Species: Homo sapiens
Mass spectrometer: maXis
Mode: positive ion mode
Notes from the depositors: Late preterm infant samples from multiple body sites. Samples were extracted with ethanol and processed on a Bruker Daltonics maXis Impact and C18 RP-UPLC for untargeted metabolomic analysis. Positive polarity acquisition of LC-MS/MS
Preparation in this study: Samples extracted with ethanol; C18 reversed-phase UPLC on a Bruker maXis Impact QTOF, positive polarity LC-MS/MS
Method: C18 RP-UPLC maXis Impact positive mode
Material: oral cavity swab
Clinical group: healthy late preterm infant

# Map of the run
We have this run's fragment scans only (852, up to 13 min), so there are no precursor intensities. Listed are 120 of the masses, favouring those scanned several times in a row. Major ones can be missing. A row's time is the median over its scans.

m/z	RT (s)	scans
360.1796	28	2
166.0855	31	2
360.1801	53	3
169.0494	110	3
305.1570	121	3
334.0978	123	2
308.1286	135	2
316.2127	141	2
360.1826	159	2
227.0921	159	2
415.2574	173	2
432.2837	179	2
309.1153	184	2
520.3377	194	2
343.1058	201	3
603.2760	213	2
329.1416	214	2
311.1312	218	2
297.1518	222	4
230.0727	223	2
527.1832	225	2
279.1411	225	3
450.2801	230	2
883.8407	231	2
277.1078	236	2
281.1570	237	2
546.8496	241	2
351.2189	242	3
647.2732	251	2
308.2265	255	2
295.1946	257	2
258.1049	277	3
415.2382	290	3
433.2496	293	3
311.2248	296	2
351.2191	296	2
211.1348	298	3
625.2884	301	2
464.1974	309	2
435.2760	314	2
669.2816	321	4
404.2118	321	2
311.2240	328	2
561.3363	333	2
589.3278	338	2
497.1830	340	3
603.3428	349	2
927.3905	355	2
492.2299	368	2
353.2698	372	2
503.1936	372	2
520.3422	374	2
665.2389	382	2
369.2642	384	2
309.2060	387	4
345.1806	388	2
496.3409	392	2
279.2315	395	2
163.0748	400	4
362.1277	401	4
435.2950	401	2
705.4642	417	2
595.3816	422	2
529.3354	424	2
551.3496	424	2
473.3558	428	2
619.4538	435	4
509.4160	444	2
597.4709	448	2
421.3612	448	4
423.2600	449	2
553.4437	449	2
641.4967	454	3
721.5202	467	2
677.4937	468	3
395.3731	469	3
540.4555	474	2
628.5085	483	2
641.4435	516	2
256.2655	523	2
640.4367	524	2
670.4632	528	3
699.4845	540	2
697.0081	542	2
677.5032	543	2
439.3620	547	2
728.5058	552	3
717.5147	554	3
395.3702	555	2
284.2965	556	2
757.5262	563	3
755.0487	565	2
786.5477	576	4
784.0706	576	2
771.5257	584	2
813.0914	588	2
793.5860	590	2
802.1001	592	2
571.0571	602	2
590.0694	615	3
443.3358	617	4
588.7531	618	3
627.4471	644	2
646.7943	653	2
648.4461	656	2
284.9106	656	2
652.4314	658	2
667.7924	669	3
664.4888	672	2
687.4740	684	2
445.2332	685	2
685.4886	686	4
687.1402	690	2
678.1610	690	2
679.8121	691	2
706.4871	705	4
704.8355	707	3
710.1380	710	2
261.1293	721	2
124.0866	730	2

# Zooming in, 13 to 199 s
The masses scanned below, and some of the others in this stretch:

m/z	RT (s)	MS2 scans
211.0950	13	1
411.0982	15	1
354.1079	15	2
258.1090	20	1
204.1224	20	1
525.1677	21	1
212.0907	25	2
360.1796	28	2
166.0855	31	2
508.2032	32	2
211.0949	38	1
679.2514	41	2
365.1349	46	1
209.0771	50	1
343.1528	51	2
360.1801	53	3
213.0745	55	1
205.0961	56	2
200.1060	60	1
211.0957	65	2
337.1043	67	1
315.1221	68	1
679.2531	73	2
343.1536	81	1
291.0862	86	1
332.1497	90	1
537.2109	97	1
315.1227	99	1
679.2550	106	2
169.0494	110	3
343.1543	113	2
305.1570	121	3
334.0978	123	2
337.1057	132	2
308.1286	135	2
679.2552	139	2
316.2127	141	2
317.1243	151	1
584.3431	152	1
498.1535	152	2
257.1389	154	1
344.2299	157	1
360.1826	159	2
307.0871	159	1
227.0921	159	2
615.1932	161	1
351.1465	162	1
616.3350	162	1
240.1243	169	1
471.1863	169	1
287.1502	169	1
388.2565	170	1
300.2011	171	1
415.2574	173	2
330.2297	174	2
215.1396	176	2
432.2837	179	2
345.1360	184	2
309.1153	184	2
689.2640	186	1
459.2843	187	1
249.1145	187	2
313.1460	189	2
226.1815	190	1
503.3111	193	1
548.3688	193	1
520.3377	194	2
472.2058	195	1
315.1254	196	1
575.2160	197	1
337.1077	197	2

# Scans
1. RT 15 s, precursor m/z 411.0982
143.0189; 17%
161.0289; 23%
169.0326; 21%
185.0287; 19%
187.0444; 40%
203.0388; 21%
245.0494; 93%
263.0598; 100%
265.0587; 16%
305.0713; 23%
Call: Ranked ion formulas (unconfirmed): C16H19N4O7S+, score 0.22; C15H25O9P2+, score 0.09.

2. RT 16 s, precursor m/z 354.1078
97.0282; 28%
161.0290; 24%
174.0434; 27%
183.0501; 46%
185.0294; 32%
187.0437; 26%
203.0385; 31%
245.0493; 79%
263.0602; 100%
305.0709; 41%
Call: Mass differences fit C6H12O6 to 174.0434.

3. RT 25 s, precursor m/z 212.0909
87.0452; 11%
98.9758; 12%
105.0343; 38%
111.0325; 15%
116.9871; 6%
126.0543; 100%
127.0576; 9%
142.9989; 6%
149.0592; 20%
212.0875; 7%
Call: The ion is C10H14NO4+. A better scan would help confirm this. Estimated probability 0.97.
Peak formulas, by exact mass: 149.0592 C9H9O2+ loss of CH5NO2; 126.0543 C6H8NO2+ loss of C4H6O2; 105.0343 C7H5O+; 87.0452 C4H7O2+
Candidates for C10H13NO4 [M+H]+, with the chance of each: 4-(3-hydroxy-2-methyl-4-oxo-1-pyridinyl)butanoic acid, Cc1c(O)c(=O)ccn1CCCC(=O)O (24%); other (76%)

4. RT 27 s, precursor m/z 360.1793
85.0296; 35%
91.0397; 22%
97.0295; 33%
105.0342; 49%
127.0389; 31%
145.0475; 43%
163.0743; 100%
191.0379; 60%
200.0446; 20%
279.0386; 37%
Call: Best ion formula, uncertain: C20H26NO5+. A better scan would help confirm this. Estimated probability 0.87.
Peak formulas, by exact mass: 163.0743 C10H11O2+; 127.0389 C6H7O3+; 105.0342 C7H5O+; 97.0295 C5H5O2+; 91.0397 C3H7O3+; 85.0296 C4H5O2+

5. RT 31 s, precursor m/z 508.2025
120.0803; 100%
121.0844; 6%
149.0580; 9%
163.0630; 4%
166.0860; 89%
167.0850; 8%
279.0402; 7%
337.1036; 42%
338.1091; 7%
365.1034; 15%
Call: Best ion formula, uncertain: C21H34NO13+. This ion alone may not settle the call. Estimated probability 0.73.
Peak formulas, by exact mass: 167.0850 C13H11+; 166.0860 C9H12NO2+; 149.0580 C9H9O2+; 120.0803 C8H10N+

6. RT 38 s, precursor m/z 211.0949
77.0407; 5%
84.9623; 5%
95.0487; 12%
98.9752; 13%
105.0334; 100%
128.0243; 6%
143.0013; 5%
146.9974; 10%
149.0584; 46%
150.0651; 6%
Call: [M+H]+ of C11H14O4, probably 2-(2-Hydroxyethoxy)ethyl benzoate, O=C(OCCOCCO)c1ccccc1. Estimated probability 0.73. Class: Benzene and substituted derivatives.
Peak formulas, by exact mass: 149.0584 C9H9O2+ loss of C2H6O2; 105.0334 C7H5O+ benzoyl; 95.0487 C6H7O+
Candidates for C11H14O4 [M+H]+, with the chance of each: 2-(2-Hydroxyethoxy)ethyl benzoate, O=C(OCCOCCO)c1ccccc1 (73%); other (27%)

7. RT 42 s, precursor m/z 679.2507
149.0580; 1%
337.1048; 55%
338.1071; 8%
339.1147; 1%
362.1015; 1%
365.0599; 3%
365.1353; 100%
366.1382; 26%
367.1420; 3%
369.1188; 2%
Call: Ranked ion formulas (unconfirmed): C40H39O10+, score 0.12.

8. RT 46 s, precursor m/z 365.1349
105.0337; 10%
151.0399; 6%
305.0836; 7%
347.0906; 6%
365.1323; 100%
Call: Likely formula C20H22O5 ([M+Na]+, ion C20H22NaO5+). This ion alone may not settle the call. Estimated probability 0.89.
Peak formulas, by exact mass: 365.1323 precursor; 151.0399 C8H7O3+; 105.0337 C7H5O+

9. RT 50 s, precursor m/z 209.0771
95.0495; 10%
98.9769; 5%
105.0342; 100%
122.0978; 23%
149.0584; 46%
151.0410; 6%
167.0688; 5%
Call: Best ion formula, uncertain: C9H14NaO4+. A better scan would help confirm this. Estimated probability 0.66.
Peak formulas, by exact mass: 167.0688 C7H12NaO3+ loss of C2H2O; 149.0584 C7H10NaO2+ loss of C2H4O2; 105.0342 C7H5O+; 95.0495 C6H7O+

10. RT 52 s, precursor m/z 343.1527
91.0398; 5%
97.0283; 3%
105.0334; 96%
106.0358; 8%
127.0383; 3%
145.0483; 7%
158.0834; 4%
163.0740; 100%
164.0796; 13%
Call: Tentatively Di(propylene glycol) dibenzoate, CC(COCC(C)OC(=O)c1ccccc1)OC(=O)c1ccccc1 (C20H22O5, [M+H]+). Estimated probability 0.60. Class: Benzene and substituted derivatives.
Peak formulas, by exact mass: 163.0740 C10H11O2+; 145.0483 C6H9O4+; 105.0334 C7H5O+; 91.0398 C3H7O3+
Candidates for C20H22O5 [M+H]+, with the chance of each: Di(propylene glycol) dibenzoate, CC(COCC(C)OC(=O)c1ccccc1)OC(=O)c1ccccc1 (60%); 2-(2-benzoyloxypropoxy)propyl benzoate, CC(COC(=O)c1ccccc1)OCC(C)OC(=O)c1ccccc1 (11%); 3-(3-benzoyloxypropoxy)propyl benzoate, O=C(OCCCOCCCOC(=O)c1ccccc1)c1ccccc1 (10%); 2-(1-benzoyloxypropan-2-yloxy)propyl benzoate, CC(COC(=O)c1ccccc1)OC(C)COC(=O)c1ccccc1 (9%); other (10%)

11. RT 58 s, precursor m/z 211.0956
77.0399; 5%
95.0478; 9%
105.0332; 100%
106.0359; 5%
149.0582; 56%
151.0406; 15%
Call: [M+H]+ of C11H14O4, probably 2-(2-Hydroxyethoxy)ethyl benzoate, O=C(OCCOCCO)c1ccccc1. Estimated probability 0.74.
Peak formulas, by exact mass: 151.0406 C8H7O3+ loss of C3H8O; 149.0582 C9H9O2+ loss of C2H6O2; 105.0332 C7H5O+ benzoyl; 95.0478 C6H7O+; 77.0399 C6H5+ phenyl
Candidates for C11H14O4 [M+H]+, with the chance of each: 2-(2-Hydroxyethoxy)ethyl benzoate, O=C(OCCOCCO)c1ccccc1 (74%); other (26%)

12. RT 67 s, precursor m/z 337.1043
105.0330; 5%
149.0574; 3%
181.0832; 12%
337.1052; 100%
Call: Best ion formula, uncertain: C18H18NaO5+. This ion alone may not settle the call.

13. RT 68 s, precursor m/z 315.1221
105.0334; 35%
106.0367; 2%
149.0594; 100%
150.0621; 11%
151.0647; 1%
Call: Tentatively Diethylene glycol dibenzoate, O=C(OCCOCCOC(=O)c1ccccc1)c1ccccc1 (C18H18O5, [M+H]+). Estimated probability 0.56.
Peak formulas, by exact mass: 149.0594 C9H9O2+; 105.0334 C7H5O+
Candidates for C18H18O5 [M+H]+, with the chance of each: Diethylene glycol dibenzoate, O=C(OCCOCCOC(=O)c1ccccc1)c1ccccc1 (56%); other (44%)

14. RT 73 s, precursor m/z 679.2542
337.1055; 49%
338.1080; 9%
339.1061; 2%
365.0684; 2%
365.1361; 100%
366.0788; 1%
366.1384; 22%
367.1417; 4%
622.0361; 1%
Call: Ranked ion formulas (unconfirmed): C40H39O10+, score 0.17; C33H43O15+, score 0.13.

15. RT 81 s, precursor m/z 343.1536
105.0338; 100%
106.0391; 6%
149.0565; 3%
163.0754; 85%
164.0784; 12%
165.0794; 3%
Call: Tentatively Di(propylene glycol) dibenzoate, CC(COCC(C)OC(=O)c1ccccc1)OC(=O)c1ccccc1 (C20H22O5, [M+H]+). Estimated probability 0.61. Class: Benzene and substituted derivatives.
Peak formulas, by exact mass: 163.0754 C10H11O2+; 105.0338 C7H5O+
Candidates for C20H22O5 [M+H]+, with the chance of each: Di(propylene glycol) dibenzoate, CC(COCC(C)OC(=O)c1ccccc1)OC(=O)c1ccccc1 (61%); 2-(2-benzoyloxypropoxy)propyl benzoate, CC(COC(=O)c1ccccc1)OCC(C)OC(=O)c1ccccc1 (11%); 3-(3-benzoyloxypropoxy)propyl benzoate, O=C(OCCCOCCCOC(=O)c1ccccc1)c1ccccc1 (10%); 2-(1-benzoyloxypropan-2-yloxy)propyl benzoate, CC(COC(=O)c1ccccc1)OC(C)COC(=O)c1ccccc1 (9%); other (9%)

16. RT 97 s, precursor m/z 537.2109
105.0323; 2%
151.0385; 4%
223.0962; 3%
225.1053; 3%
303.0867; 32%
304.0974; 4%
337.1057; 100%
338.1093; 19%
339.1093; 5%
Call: Ranked ion formulas (unconfirmed): C23H38O12P+, score 0.13.

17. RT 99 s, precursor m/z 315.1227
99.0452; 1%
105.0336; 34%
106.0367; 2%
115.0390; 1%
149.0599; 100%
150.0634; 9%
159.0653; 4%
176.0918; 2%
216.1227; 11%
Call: Tentatively Diethylene glycol dibenzoate, O=C(OCCOCCOC(=O)c1ccccc1)c1ccccc1 (C18H18O5, [M+H]+). Estimated probability 0.56.
Peak formulas, by exact mass: 159.0653 C7H11O4+; 149.0599 C9H9O2+; 105.0336 C7H5O+
Candidates for C18H18O5 [M+H]+, with the chance of each: Diethylene glycol dibenzoate, O=C(OCCOCCOC(=O)c1ccccc1)c1ccccc1 (56%); other (44%)

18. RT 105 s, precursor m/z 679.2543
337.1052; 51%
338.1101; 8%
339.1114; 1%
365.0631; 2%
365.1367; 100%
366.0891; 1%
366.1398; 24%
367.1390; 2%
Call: Ranked ion formulas (unconfirmed): C40H39O10+, score 0.16.

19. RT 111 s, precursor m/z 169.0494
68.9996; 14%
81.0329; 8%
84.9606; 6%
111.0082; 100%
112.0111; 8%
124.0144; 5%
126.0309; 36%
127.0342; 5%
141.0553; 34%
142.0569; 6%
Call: Tentatively 2,6-Dimethoxyquinone, COC1=CC(=O)C=C(OC)C1=O (C8H8O4, [M+H]+). Estimated probability 0.60.
Peak formulas, by exact mass: 141.0553 C7H9O3+ loss of CO; 111.0082 C5H3O3+ loss of C3H6O; 81.0329 C5H5O+ loss of C3H4O3
Candidates for C8H8O4 [M+H]+, with the chance of each: 2,6-Dimethoxyquinone, COC1=CC(=O)C=C(OC)C1=O (60%); 2,5-Dimethoxy-1,4-benzoquinone, COC1=CC(=O)C(OC)=CC1=O (14%); 4,5-dimethoxycyclohexa-3,5-diene-1,2-dione, COC1=CC(=O)C(=O)C=C1OC (5%); 3,5-dimethoxycyclohexa-3,5-diene-1,2-dione, COC1=CC(=O)C(=O)C(OC)=C1 (4%); other (17%)

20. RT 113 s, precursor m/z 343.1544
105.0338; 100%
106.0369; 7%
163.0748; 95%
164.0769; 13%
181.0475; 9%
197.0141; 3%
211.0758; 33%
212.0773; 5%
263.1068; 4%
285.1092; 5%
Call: Tentatively Di(propylene glycol) dibenzoate, CC(COCC(C)OC(=O)c1ccccc1)OC(=O)c1ccccc1 (C20H22O5, [M+H]+). Estimated probability 0.59. Class: Benzene and substituted derivatives.
Peak formulas, by exact mass: 285.1092 C17H17O4+ loss of C3H6O; 211.0758 C14H11O2+; 181.0475 C9H9O4+; 163.0748 C10H11O2+; 105.0338 C7H5O+
Candidates for C20H22O5 [M+H]+, with the chance of each: Di(propylene glycol) dibenzoate, CC(COCC(C)OC(=O)c1ccccc1)OC(=O)c1ccccc1 (59%); 2-(2-benzoyloxypropoxy)propyl benzoate, CC(COC(=O)c1ccccc1)OCC(C)OC(=O)c1ccccc1 (11%); 3-(3-benzoyloxypropoxy)propyl benzoate, O=C(OCCCOCCCOC(=O)c1ccccc1)c1ccccc1 (10%); 2-(1-benzoyloxypropan-2-yloxy)propyl benzoate, CC(COC(=O)c1ccccc1)OC(C)COC(=O)c1ccccc1 (9%); other (11%)

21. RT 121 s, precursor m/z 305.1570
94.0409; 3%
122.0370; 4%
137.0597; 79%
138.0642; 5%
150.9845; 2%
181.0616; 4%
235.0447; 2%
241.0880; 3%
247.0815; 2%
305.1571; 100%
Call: [M+Na]+ of C12H26O7, probably Hexaethylene glycol, OCCOCCOCCOCCOCCOCCO. This ion alone may not settle the call. Estimated probability 0.74.
Peak formulas, by exact mass: 305.1571 precursor; 137.0597 C8H9O2+

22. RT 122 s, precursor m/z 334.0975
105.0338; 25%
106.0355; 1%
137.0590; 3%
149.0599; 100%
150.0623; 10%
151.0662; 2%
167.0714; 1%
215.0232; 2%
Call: No confident match or formula.

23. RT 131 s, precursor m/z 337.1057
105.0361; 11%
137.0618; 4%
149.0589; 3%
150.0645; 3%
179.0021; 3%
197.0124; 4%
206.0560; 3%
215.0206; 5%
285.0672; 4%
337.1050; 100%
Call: Best ion formula, uncertain: C18H18NaO5+.

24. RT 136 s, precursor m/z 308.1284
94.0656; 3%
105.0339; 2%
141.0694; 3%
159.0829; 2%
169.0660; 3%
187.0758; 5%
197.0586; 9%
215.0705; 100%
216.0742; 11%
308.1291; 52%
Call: Ranked ion formulas (unconfirmed): C11H22N3O5S+, score 0.22.

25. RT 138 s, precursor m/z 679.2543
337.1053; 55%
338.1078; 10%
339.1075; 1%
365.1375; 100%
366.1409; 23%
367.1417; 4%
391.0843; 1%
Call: Ranked ion formulas (unconfirmed): C40H39O10+, score 0.16.

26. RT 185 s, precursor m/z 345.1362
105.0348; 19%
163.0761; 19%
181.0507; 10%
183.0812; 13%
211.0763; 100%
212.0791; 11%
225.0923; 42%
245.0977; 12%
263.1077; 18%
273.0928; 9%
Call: Likely formula C19H20O6 ([M+H]+, ion C19H21O6+). A better scan would help confirm this. Estimated probability 0.91.
Peak formulas, by exact mass: 273.0928 C19H13O2+; 263.1077 C18H15O2+; 245.0977 C18H13O+; 225.0923 C15H13O2+; 211.0763 C14H11O2+; 183.0812 C13H11O+; 181.0507 C9H9O4+; 163.0761 C10H11O2+; 105.0348 C7H5O+
Candidates for C19H20O6 [M+H]+, with the chance of each: carpinontriol B, O=C1CCc2ccc(O)c(c2)-c2cc(ccc2O)CC(O)C(O)C1O (13%); Carpinontriol A, O=C1CC(O)C(O)Cc2ccc(O)c(c2)-c2cc(ccc2O)CC1O (10%); O=C1CC(O)Cc2ccc(O)c(c2)-c2cc(ccc2O)CC(O)C1O (4%); other (73%)

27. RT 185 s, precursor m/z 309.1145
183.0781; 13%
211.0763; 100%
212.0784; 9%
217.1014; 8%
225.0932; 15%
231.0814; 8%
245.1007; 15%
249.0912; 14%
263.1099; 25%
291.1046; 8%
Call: Appears at about the same time as scan 26, and together they fit one molecule, C19H20O6, as [M+H]+ there and [M+H-2H2O]+ here. The ion is then C19H17O4+.
Peak formulas, by exact mass: 291.1046 C19H15O3+ loss of H2O; 263.1099 C18H15O2+ loss of CH2O2; 249.0912 C17H13O2+ loss of C2H4O2; 231.0814 C17H11O+ loss of C2H6O3; 225.0932 C15H13O2+ loss of C4H4O2; 217.1014 C17H13+ loss of C2H4O4; 211.0763 C14H11O2+ loss of C5H6O2
Candidates for C19H16O4 [M+H]+, with the chance of each: O=C1C=CC(=O)Cc2ccc(O)c(c2)-c2cc(ccc2O)CC1 (in silico) (8%); O=C1C=Cc2ccc(O)c(c2)-c2cc(ccc2O)CCC(=O)C1 (in silico) (3%); other (89%)

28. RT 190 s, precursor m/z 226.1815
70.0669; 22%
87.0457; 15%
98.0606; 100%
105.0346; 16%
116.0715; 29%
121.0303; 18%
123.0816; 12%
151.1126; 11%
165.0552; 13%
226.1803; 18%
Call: Likely formula C13H23NO2 ([M+H]+, ion C13H24NO2+). Estimated probability 0.75.
Peak formulas, by exact mass: 226.1803 precursor; 151.1126 C10H15O+ loss of C3H9NO; 123.0816 C8H11O+; 116.0715 C5H10NO2+; 105.0346 C7H5O+; 98.0606 C5H8NO+; 87.0457 C4H7O2+; 70.0669 C4H8N+
Candidates for C13H23NO2 [M+H]+, with the chance of each: CC(C)(C)C1=CCN(CCCC(=O)O)CC1 (in silico) (11%); other (89%)

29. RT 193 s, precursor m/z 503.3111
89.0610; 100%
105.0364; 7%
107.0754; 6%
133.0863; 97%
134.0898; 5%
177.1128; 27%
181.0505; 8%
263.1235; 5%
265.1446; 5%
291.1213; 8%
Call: Level 3: C22H46O12 | [M+H]+ | undecaethylene glycol or isomer | OCCOCCOCCOCCOCCOCCOCCOCCOCCOCCOCCO. (Organic oxygen compounds / Organooxygen compounds).
Peak formulas, by exact mass: 177.1128 C8H17O4+; 133.0863 C6H13O3+; 89.0610 C4H9O2+

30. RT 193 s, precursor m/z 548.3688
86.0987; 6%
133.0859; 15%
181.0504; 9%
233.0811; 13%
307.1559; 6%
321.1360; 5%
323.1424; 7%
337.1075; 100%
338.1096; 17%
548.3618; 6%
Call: Best ion formula, uncertain: C24H54NO12+. A better scan would help confirm this. Much of the strong signal is not assigned to this ion.

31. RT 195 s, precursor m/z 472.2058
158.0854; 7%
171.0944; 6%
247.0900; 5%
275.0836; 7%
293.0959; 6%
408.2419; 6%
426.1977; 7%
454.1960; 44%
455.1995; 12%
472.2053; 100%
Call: Mass differences fit H2O to 454.1960, CH2O2 to 426.1977. Ranked ion formulas (unconfirmed): C27H35ClNO2S+, score 0.27.

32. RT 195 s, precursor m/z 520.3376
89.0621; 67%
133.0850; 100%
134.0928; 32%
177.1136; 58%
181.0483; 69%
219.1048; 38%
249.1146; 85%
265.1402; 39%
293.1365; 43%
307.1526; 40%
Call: Elutes with scan 29, and together they fit one molecule, C22H46O12, as [M+H]+ there and [M+NH4]+ here. That would make the ion C22H50NO12+.

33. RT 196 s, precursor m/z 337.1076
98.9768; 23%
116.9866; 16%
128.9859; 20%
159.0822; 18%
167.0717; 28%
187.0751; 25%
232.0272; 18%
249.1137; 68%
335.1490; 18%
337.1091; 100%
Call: Likely calcium adduct ion: CaC11H23NO8+. Estimated probability 0.63.

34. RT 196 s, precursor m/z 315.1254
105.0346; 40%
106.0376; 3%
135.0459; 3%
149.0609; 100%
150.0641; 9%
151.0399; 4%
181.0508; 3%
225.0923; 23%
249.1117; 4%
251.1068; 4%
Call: Tentatively Diethylene glycol dibenzoate, O=C(OCCOCCOC(=O)c1ccccc1)c1ccccc1 (C18H18O5, [M+H]+). Estimated probability 0.54.
Peak formulas, by exact mass: 225.0923 C15H13O2+ loss of C3H6O3; 149.0609 C9H9O2+; 105.0346 C7H5O+
Candidates for C18H18O5 [M+H]+, with the chance of each: Diethylene glycol dibenzoate, O=C(OCCOCCOC(=O)c1ccccc1)c1ccccc1 (54%); other (46%)

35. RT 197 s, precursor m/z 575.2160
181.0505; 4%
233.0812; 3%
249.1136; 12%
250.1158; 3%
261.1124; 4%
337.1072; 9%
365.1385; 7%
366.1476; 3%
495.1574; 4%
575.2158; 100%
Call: Likely Lyoniside, COc1cc(C2c3c(cc(OC)c(O)c3OC)CC(CO)C2COC2OCC(O)C(O)C2O)cc(OC)c1O or a close isomer (C27H36O12, [M+Na]+). Estimated probability 0.85.
Peak formulas, by exact mass: 575.2158 precursor; 249.1136 C14H17O4+; 181.0505 C9H9O4+
Candidates for C27H36O12 [M+Na]+, with the chance of each: Lyoniside, COc1cc(C2c3c(cc(OC)c(O)c3OC)CC(CO)C2COC2OCC(O)C(O)C2O)cc(OC)c1O (41%); other (59%)

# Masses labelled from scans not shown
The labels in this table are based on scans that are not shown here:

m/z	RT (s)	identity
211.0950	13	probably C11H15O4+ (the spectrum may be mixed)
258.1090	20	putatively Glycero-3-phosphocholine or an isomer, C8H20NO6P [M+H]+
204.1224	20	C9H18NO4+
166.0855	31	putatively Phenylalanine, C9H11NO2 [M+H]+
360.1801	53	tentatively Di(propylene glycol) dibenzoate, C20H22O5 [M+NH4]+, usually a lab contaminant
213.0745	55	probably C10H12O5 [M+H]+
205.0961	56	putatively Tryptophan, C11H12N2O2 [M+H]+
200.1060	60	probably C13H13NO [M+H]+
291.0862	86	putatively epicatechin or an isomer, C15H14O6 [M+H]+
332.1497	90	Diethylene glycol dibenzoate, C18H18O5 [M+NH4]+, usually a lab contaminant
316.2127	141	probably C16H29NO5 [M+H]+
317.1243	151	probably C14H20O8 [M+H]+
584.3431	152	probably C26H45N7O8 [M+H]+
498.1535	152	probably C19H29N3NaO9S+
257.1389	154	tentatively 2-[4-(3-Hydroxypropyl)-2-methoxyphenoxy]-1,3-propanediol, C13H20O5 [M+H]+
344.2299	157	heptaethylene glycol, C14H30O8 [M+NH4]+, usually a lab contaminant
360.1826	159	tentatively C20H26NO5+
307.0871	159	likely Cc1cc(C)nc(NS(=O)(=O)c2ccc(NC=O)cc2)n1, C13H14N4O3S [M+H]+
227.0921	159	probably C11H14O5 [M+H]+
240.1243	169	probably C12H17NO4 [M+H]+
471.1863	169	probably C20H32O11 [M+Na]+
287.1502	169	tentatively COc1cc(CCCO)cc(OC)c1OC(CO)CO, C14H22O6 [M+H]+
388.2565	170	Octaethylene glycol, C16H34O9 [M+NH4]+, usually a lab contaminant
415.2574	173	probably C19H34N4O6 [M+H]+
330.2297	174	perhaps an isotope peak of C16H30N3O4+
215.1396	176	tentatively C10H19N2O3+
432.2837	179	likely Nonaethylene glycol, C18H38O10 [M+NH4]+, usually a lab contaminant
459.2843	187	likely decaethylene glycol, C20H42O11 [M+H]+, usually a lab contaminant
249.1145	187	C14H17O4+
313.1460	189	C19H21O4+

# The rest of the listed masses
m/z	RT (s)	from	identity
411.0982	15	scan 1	no label
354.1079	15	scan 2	no label
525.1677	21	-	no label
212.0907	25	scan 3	probably C10H14NO4+
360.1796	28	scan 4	tentatively C20H26NO5+
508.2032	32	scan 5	tentatively C21H34NO13+
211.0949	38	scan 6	likely 2-(2-Hydroxyethoxy)ethyl benzoate, C11H14O4 [M+H]+, usually a lab contaminant
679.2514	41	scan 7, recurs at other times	no label (perhaps background, or a peak's tail)
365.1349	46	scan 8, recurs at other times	probably C20H22O5 [M+Na]+ (perhaps background, or a peak's tail)
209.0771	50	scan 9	tentatively C9H14NaO4+
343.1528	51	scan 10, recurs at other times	tentatively Di(propylene glycol) dibenzoate, C20H22O5 [M+H]+, usually a lab contaminant (perhaps background, or a peak's tail)
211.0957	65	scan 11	likely 2-(2-Hydroxyethoxy)ethyl benzoate, C11H14O4 [M+H]+, usually a lab contaminant
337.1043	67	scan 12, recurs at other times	tentatively C18H18NaO5+ (perhaps background, or a peak's tail)
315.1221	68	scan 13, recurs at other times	tentatively Diethylene glycol dibenzoate, C18H18O5 [M+H]+, usually a lab contaminant (perhaps background, or a peak's tail)
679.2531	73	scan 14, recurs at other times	no label (perhaps background, or a peak's tail)
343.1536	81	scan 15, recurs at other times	tentatively Di(propylene glycol) dibenzoate, C20H22O5 [M+H]+, usually a lab contaminant (perhaps background, or a peak's tail)
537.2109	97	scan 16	no label
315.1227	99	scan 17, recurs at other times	tentatively Diethylene glycol dibenzoate, C18H18O5 [M+H]+, usually a lab contaminant (perhaps background, or a peak's tail)
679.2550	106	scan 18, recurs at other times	no label (perhaps background, or a peak's tail)
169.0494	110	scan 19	tentatively 2,6-Dimethoxyquinone, C8H8O4 [M+H]+
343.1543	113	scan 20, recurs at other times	tentatively Di(propylene glycol) dibenzoate, C20H22O5 [M+H]+, usually a lab contaminant (perhaps background, or a peak's tail)
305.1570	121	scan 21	likely Hexaethylene glycol, C12H26O7 [M+Na]+, usually a lab contaminant
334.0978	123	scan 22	no label
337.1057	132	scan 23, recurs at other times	tentatively C18H18NaO5+ (perhaps background, or a peak's tail)
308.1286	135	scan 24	no label
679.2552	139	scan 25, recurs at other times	no label (perhaps background, or a peak's tail)
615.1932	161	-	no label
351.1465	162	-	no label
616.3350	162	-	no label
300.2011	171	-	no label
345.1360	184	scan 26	probably C19H20O6 [M+H]+
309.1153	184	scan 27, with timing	probably [M+H-2H2O]+ of the molecule that gives 345.1360 (C19H20O6)
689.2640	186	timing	probably [2M+H]+ of the molecule that gives 345.1360 (C19H20O6)
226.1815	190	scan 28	probably C13H23NO2 [M+H]+
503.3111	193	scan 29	tentatively undecaethylene glycol or an isomer, C22H46O12 [M+H]+, usually a lab contaminant
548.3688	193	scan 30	tentatively C24H54NO12+ (the spectrum may be mixed)
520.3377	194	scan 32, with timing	probably [M+NH4]+ of the molecule that gives 503.3111 (tentatively undecaethylene glycol or an isomer), usually a lab contaminant
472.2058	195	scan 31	no label
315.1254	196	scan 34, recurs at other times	tentatively Diethylene glycol dibenzoate, C18H18O5 [M+H]+, usually a lab contaminant (perhaps background, or a peak's tail)
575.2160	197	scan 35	likely Lyoniside or an isomer, C27H36O12 [M+Na]+
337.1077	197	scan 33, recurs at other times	probably a calcium adduct ion (perhaps background, or a peak's tail)

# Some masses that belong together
- At 184 s, 3 masses probably come from one molecule, C19H20O6: 345.1360 [M+H]+, 309.1153 [M+H-2H2O]+ and 689.2640 [2M+H]+.
- At 193 s, 2 masses probably come from one molecule, tentatively undecaethylene glycol or an isomer (C22H46O12), usually a lab contaminant: 503.3111 [M+H]+ and 520.3377 [M+NH4]+.